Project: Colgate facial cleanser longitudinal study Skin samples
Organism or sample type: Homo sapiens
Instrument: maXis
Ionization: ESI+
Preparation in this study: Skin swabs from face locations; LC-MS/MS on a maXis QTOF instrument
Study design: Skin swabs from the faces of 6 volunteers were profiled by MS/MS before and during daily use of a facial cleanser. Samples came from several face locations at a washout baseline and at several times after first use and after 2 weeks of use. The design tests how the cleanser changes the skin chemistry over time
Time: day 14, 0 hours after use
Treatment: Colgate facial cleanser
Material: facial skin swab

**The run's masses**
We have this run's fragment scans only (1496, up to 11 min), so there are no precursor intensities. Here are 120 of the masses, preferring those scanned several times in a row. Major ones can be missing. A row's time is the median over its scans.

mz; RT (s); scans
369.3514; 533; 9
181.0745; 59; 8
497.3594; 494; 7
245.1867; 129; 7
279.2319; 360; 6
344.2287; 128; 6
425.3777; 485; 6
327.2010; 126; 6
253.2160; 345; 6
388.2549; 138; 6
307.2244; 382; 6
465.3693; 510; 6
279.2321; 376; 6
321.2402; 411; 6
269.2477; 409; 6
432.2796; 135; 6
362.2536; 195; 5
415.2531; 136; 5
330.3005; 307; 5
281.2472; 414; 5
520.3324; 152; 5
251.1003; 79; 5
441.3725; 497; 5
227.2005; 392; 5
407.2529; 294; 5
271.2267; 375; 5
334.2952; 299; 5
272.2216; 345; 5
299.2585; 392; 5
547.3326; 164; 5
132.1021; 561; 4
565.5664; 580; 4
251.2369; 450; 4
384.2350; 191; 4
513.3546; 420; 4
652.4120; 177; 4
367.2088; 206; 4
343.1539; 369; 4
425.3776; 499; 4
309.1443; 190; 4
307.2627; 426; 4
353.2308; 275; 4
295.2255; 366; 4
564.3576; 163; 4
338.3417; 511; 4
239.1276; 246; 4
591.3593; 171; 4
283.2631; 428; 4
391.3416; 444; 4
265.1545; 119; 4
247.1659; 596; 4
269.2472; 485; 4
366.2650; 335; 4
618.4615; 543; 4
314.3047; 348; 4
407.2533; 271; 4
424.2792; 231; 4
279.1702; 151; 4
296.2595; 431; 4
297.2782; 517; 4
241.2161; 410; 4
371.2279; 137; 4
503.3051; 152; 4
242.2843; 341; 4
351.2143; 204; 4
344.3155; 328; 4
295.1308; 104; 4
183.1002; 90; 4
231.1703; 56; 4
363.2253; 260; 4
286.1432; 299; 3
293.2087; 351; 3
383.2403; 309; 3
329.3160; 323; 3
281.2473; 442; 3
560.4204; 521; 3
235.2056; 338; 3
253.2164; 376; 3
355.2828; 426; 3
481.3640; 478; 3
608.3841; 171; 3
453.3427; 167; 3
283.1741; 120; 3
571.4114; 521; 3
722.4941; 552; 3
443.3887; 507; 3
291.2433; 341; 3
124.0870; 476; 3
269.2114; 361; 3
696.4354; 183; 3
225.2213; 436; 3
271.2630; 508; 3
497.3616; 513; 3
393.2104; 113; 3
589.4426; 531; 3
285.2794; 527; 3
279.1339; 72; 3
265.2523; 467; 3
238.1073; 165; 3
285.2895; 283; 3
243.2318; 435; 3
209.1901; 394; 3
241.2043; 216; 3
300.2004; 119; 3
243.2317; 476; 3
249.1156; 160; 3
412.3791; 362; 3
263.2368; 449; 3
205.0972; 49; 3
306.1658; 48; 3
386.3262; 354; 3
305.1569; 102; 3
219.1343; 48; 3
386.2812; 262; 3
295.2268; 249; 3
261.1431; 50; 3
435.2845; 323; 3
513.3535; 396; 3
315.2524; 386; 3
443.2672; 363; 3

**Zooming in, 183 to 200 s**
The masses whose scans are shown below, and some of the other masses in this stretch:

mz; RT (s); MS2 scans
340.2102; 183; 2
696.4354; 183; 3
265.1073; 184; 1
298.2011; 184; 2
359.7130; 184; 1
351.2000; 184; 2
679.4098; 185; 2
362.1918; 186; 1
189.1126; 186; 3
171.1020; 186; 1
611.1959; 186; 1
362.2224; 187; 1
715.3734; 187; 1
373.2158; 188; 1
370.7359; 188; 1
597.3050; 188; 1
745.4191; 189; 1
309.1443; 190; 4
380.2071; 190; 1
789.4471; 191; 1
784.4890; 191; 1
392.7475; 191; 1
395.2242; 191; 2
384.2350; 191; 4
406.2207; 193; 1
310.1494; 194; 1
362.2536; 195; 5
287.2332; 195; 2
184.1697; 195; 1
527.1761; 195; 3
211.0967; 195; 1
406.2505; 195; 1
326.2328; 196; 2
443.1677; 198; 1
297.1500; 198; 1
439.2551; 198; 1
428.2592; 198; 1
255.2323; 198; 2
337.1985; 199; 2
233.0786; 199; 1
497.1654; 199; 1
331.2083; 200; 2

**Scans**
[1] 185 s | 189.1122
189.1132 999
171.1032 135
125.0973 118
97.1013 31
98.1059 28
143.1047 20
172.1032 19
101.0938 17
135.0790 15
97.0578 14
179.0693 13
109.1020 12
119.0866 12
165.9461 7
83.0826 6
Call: The ion is C9H17O4+. This scan alone may not settle the call.

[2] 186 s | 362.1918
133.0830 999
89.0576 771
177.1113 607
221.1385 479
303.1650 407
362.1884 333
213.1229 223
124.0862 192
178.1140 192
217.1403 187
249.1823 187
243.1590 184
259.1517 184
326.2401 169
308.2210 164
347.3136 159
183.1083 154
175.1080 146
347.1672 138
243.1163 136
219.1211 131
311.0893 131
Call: Best ion formula, uncertain: C18H29NNaO5+. Another ion of the same compound would help confirm this.

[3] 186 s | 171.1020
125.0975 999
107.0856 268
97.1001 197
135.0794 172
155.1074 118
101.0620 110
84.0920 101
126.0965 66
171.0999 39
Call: The ion is C9H15O3+.

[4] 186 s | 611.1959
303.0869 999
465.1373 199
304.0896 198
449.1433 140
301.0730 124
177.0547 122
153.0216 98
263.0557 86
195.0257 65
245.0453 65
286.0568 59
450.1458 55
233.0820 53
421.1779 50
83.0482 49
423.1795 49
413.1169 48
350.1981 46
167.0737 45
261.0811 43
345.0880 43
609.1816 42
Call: [M+H]+ of C28H34O15; a weak lead is Hesperidin, COc1ccc(C2CC(=O)c3c(O)cc(OC4OC(COC5OC(C)C(O)C(O)C5O)C(O)C(O)C4O)cc3O2)cc1O or something close to it.
Annotated peaks: 83.0482 C5H7O+; 177.0547 C10H9O3+; 233.0820 C13H13O4+; 245.0453 C13H9O5+; 261.0811 C7H17O10+; 263.0557 C13H11O6+; 303.0869 C16H15O6+; 423.1795 C25H27O6+; 449.1433 C22H25O10+; 465.1373 C22H25O11+

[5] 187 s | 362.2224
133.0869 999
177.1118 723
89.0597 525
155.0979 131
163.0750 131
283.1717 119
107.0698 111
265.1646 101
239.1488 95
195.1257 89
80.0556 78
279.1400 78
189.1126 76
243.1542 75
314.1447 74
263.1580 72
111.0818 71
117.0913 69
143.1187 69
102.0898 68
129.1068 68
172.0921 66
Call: Fragments with one fitting formula: 143.1187 C7H15N2O+, 107.0698 C4H11O3+, 89.0597 C4H9O2+. Often a marker: 89.0597 (polyethylene glycol unit); isomers are possible.

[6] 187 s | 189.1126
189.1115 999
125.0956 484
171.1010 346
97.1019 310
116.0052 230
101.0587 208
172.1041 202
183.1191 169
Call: C9H17O4+; most likely C9H16O4 as [M+H]+. No structure assigned.
Annotated peaks: 97.1019 C7H13+; 101.0587 C5H9O2+; 125.0956 C8H13O+; 171.1010 C9H15O3+; 189.1115 C9H17O4+ precursor
Possible structures for C9H16O4 [M+H]+ (probability): 0.19 Azelaic acid, O=C(O)CCCCCCCC(=O)O; 0.81 none of these

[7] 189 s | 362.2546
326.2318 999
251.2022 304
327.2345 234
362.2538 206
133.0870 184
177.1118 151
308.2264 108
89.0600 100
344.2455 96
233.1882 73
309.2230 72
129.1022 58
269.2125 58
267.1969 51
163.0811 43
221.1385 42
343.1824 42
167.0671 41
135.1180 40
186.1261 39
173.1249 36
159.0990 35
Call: C18H36NO6+; most likely C18H35NO6 as [M+H]+. No structure assigned. Class: Carboxylic acids and derivatives.
Annotated peaks: 89.0600 C4H9O2+; 133.0870 C6H13O3+; 177.1118 C8H17O4+; 221.1385 C10H21O5+; 233.1882 C16H25O+; 251.2022 C16H27O2+; 267.1969 C16H27O3+; 269.2125 C16H29O3+; 326.2318 C18H32NO4+
Possible structures for C18H35NO6 [M+H]+ (probability): 0.17 O=C(O)CNC(=O)CCCCCCCC(O)C(O)CCCCCCO (in silico); 0.83 none of these

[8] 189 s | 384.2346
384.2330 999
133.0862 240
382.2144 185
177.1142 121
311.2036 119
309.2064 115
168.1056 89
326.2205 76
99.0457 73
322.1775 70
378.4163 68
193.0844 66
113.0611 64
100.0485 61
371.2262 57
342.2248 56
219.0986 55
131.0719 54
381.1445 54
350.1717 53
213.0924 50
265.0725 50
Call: Comes out with scan 7, and the two masses fit one molecule, C18H35NO6, as [M+H]+ there and [M+Na]+ here. So this ion is probably C18H35NNaO6+.

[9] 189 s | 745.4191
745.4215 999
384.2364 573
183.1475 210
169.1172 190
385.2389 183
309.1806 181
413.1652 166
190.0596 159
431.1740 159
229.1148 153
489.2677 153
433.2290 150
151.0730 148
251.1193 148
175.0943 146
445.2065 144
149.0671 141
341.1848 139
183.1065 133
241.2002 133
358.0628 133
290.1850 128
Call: Best ion formula, uncertain: C32H66NaO17+. Another ion of the same compound would help confirm this.

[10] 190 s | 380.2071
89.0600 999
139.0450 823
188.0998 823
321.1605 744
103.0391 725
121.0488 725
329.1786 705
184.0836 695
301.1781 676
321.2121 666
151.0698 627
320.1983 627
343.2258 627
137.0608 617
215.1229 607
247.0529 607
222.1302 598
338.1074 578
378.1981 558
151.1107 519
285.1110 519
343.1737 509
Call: Best ion formula, uncertain: C20H30NO6+. This scan alone may not settle the call.

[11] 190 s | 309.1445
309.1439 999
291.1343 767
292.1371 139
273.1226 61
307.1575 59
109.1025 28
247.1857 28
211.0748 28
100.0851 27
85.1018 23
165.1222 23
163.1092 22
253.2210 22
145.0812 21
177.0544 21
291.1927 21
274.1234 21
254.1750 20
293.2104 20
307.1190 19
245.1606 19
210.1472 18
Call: Precursor loses H2O to 291.1343. Tentative formulas, best first: C15H21N2O5+ 0.71. If right, neutral C15H20N2O5, [M+H]+. If C15H21N2O5+: fragment formulas: 291.1343 C15H19N2O4+, 273.1226 C15H17N2O3+.

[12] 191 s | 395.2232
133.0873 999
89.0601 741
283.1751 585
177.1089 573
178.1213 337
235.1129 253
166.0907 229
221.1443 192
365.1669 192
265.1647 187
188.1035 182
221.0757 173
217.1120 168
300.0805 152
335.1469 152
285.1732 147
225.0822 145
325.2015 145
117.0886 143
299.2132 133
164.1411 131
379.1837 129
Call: Best ion formula, uncertain: C18H35O9+. This scan alone may not settle the call. Much of the strong signal is not assigned to this ion.

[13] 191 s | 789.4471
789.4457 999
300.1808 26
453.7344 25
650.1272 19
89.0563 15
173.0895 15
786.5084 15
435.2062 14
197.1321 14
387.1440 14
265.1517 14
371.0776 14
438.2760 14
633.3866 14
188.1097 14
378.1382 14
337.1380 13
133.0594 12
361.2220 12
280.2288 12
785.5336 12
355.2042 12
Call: Best ion formula, uncertain: C34H70NaO18+. Another ion of the same compound would help confirm this.

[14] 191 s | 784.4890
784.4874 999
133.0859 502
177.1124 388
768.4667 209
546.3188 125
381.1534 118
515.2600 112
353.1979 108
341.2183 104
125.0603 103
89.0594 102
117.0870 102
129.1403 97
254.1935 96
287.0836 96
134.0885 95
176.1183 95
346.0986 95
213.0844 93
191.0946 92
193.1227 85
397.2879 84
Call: Best ion formula, uncertain: C34H74NO18+.
Annotated peaks: 89.0594 C4H9O2+; 125.0603 C7H9O2+; 133.0859 C6H13O3+; 177.1124 C8H17O4+; 193.1227 C12H17O2+; 341.2183 C15H33O8+; 346.0986 C10H20NO12+; 381.1534 C19H25O8+; 397.2879 C30H37+; 784.4874 C34H74NO18+ precursor

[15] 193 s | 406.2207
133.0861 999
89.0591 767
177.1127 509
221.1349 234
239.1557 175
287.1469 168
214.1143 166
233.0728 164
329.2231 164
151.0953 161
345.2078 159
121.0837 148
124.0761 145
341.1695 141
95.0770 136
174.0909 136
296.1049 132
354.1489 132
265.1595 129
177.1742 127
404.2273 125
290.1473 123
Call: Comes out with scan 7, and the two masses fit one molecule, C18H35NO6, as [M+H]+ there and [M+2Na-H]+ here. Without that clue: Best ion formula, uncertain: C22H32NO6+.
Annotated peaks: 124.0761 C7H10NO+; 151.0953 C6H15O4+; 174.0909 C11H12NO+; 265.1595 C19H21O+; 287.1469 C14H23O6+; 345.2078 C21H29O4+

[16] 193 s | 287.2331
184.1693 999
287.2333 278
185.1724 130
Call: Likely carboxymethyl-dimethyl-[3-(octanoylamino)propyl]azanium, CCCCCCCC(=O)NCCC[N+](C)(C)CC(=O)[O-] (C15H30N2O3, [M+H]+).
Annotated peaks: 184.1693 C11H22NO+ (*CCCNC(=O)CCCCCCC); 287.2333 C15H31N2O3+ precursor
Possible structures for C15H30N2O3 [M+H]+ (probability): 0.81 carboxymethyl-dimethyl-[3-(octanoylamino)propyl]azanium, CCCCCCCC(=O)NCCC[N+](C)(C)CC(=O)[O-]; 0.19 none of these

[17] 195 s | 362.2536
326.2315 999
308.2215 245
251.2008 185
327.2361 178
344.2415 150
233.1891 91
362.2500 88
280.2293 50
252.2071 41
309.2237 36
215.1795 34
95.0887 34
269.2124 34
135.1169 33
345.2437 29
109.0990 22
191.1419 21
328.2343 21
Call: C18H36NO6+; most likely C18H35NO6 as [M+H]+. No structure assigned.
Annotated peaks: 233.1891 C16H25O+; 251.2008 C16H27O2+; 308.2215 C18H30NO3+; 326.2315 C18H32NO4+; 344.2415 C18H34NO5+; 362.2500 C18H36NO6+ precursor
Possible structures for C18H35NO6 [M+H]+ (probability): 0.17 O=C(O)CNC(=O)CCCCCCCC(O)C(O)CCCCCCO (in silico); 0.83 none of these

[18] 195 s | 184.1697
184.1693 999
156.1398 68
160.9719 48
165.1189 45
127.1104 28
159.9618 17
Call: Best ion formula, uncertain: C11H22NO+.

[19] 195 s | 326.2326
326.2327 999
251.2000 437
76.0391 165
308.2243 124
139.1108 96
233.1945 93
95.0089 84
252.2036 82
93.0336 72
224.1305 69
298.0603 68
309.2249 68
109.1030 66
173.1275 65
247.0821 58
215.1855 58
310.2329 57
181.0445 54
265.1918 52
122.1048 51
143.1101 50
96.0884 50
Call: Comes out with scan 7, and together they fit one molecule, C18H35NO6, as [M+H]+ there and [M+H-2H2O]+ here. So this ion is probably C18H32NO4+.

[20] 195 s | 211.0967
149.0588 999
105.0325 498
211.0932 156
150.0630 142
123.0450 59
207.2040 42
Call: Likely 2-(2-Hydroxyethoxy)ethyl benzoate, O=C(OCCOCCO)c1ccccc1 (C11H14O4, [M+H]+). Class: Benzene and substituted derivatives.
Annotated peaks: 105.0325 C7H5O+ benzoyl; 123.0450 C7H7O2+ (*OC(=O)c1ccccc1); 149.0588 C9H9O2+ (*CCOC(=O)c1ccccc1)
Possible structures for C11H14O4 [M+H]+ (probability): 0.76 2-(2-Hydroxyethoxy)ethyl benzoate, O=C(OCCOCCO)c1ccccc1; 0.24 none of these

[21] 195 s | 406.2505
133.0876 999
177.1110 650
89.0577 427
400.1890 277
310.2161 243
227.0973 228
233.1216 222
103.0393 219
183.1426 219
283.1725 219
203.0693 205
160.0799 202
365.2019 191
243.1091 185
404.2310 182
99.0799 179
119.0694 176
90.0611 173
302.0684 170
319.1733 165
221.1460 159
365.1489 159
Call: Fragments with one fitting formula: 119.0694 C5H11O3+, 103.0393 C4H7O3+.

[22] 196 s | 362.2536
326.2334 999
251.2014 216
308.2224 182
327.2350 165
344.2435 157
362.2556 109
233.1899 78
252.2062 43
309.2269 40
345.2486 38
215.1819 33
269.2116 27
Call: C18H36NO6+; most likely C18H35NO6 as [M+H]+. No structure assigned. Class: Carboxylic acids and derivatives.
Annotated peaks: 233.1899 C16H25O+; 251.2014 C16H27O2+; 308.2224 C18H30NO3+; 326.2334 C18H32NO4+; 344.2435 C18H34NO5+; 362.2556 C18H36NO6+ precursor
Possible structures for C18H35NO6 [M+H]+ (probability): 0.17 O=C(O)CNC(=O)CCCCCCCC(O)C(O)CCCCCCO (in silico); 0.83 none of these

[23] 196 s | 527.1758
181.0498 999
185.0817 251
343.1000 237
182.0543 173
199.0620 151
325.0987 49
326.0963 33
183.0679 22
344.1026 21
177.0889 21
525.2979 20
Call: [M+H]+ of C24H30O13; a weak lead is COc1cc(C(=O)OCC2OC(Oc3cc(OC)c(OC)c(OC)c3)C(O)C(O)C2O)cc(OC)c1O or something close to it. Class: Tannins.
Annotated peaks: 181.0498 C9H9O4+; 185.0817 C9H13O4+; 343.1000 C15H19O9+
Possible structures for C24H30O13 [M+H]+ (probability): 0.12 COc1cc(C(=O)OCC2OC(Oc3cc(OC)c(OC)c(OC)c3)C(O)C(O)C2O)cc(OC)c1O; 0.04 COc1cc(OC)c(OC2OC(COC(=O)c3cc(OC)c(O)c(OC)c3)C(O)C(O)C2O)c(OC)c1 (in silico); 0.84 none of these

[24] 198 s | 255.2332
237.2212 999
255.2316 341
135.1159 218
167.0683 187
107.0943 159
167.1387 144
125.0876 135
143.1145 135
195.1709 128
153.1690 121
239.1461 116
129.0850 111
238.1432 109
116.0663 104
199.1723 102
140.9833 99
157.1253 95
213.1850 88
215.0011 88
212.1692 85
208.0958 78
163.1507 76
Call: C16H31O2+; most likely C16H30O2 as [M+H]+. No structure assigned.

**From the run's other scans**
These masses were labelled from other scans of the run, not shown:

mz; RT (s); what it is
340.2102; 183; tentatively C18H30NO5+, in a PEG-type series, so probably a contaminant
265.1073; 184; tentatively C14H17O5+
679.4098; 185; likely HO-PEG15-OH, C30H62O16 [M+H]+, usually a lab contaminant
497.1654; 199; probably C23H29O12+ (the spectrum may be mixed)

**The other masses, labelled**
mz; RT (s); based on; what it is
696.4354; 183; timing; probably [M+NH4]+ of the molecule that gives 679.4098 (likely HO-PEG15-OH), usually a lab contaminant
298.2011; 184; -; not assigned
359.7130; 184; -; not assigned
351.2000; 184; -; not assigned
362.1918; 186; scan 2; tentatively C18H29NNaO5+
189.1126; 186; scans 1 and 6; probably C9H16O4 [M+H]+
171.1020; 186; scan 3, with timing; probably [M+H-H2O]+ of the molecule that gives 189.1126 (C9H16O4)
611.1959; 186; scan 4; tentatively Hesperidin or an isomer, C28H34O15 [M+H]+
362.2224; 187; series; likely a PEG-type polymer or detergent, one of a series with steps of C2H4O
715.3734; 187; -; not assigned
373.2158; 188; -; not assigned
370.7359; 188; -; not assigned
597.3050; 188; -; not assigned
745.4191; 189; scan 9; tentatively C32H66NaO17+
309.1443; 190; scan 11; not assigned
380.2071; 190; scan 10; tentatively C20H30NO6+
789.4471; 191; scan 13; tentatively C34H70NaO18+
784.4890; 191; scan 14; tentatively C34H74NO18+
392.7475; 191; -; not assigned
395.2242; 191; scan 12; tentatively C18H35O9+ (the spectrum may be mixed)
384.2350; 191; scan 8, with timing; probably [M+Na]+ of the molecule that gives 362.2536 (C18H35NO6)
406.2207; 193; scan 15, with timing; tentatively C22H32NO6+, though it may just be [M+2Na-H]+ of the molecule that gives 362.2536 (C18H35NO6)
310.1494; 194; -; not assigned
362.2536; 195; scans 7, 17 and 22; probably C18H35NO6 [M+H]+
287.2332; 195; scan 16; likely carboxymethyl-dimethyl-[3-(octanoylamino)propyl]azanium, C15H30N2O3 [M+H]+, usually a lab contaminant
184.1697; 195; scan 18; tentatively C11H22NO+
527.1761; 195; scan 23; tentatively COc1cc(C(=O)OCC2OC(Oc3cc(OC)c(OC)c(OC)c3)C(O)C(O)C2O)cc(OC)c1O or an isomer, C24H30O13 [M+H]+
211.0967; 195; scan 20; likely 2-(2-Hydroxyethoxy)ethyl benzoate, C11H14O4 [M+H]+, usually a lab contaminant
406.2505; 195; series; likely a PEG-type polymer or detergent, one of a series with steps of C2H4O
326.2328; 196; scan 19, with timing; probably [M+H-2H2O]+ of the molecule that gives 362.2536 (C18H35NO6)
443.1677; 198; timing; probably [2M+Na]+ of the molecule that gives 211.0967 (likely 2-(2-Hydroxyethoxy)ethyl benzoate), usually a lab contaminant
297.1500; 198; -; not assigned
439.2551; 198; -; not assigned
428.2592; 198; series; likely a PEG-type polymer or detergent, one of a series with steps of C2H4O
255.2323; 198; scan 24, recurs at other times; probably C16H30O2 [M+H]+ (perhaps background, or a peak's tail)
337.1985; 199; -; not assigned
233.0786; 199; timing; probably [M+Na]+ of the molecule that gives 211.0967 (likely 2-(2-Hydroxyethoxy)ethyl benzoate), usually a lab contaminant
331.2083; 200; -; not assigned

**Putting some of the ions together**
- At 185 s, 2 masses probably come from one molecule, likely HO-PEG15-OH (C30H62O16), usually a lab contaminant: 679.4098 [M+H]+ and 696.4354 [M+NH4]+.
- At 186 s, 2 masses probably come from one molecule, C9H16O4: 189.1126 [M+H]+ and 171.1020 [M+H-H2O]+.
- At 195 s, 3 masses probably come from one molecule, C18H35NO6: 362.2536 [M+H]+, 384.2350 [M+Na]+ and 326.2328 [M+H-2H2O]+.
- At 195 s, 3 masses probably come from one molecule, likely 2-(2-Hydroxyethoxy)ethyl benzoate (C11H14O4), usually a lab contaminant: 211.0967 [M+H]+, 233.0786 [M+Na]+ and 443.1677 [2M+Na]+.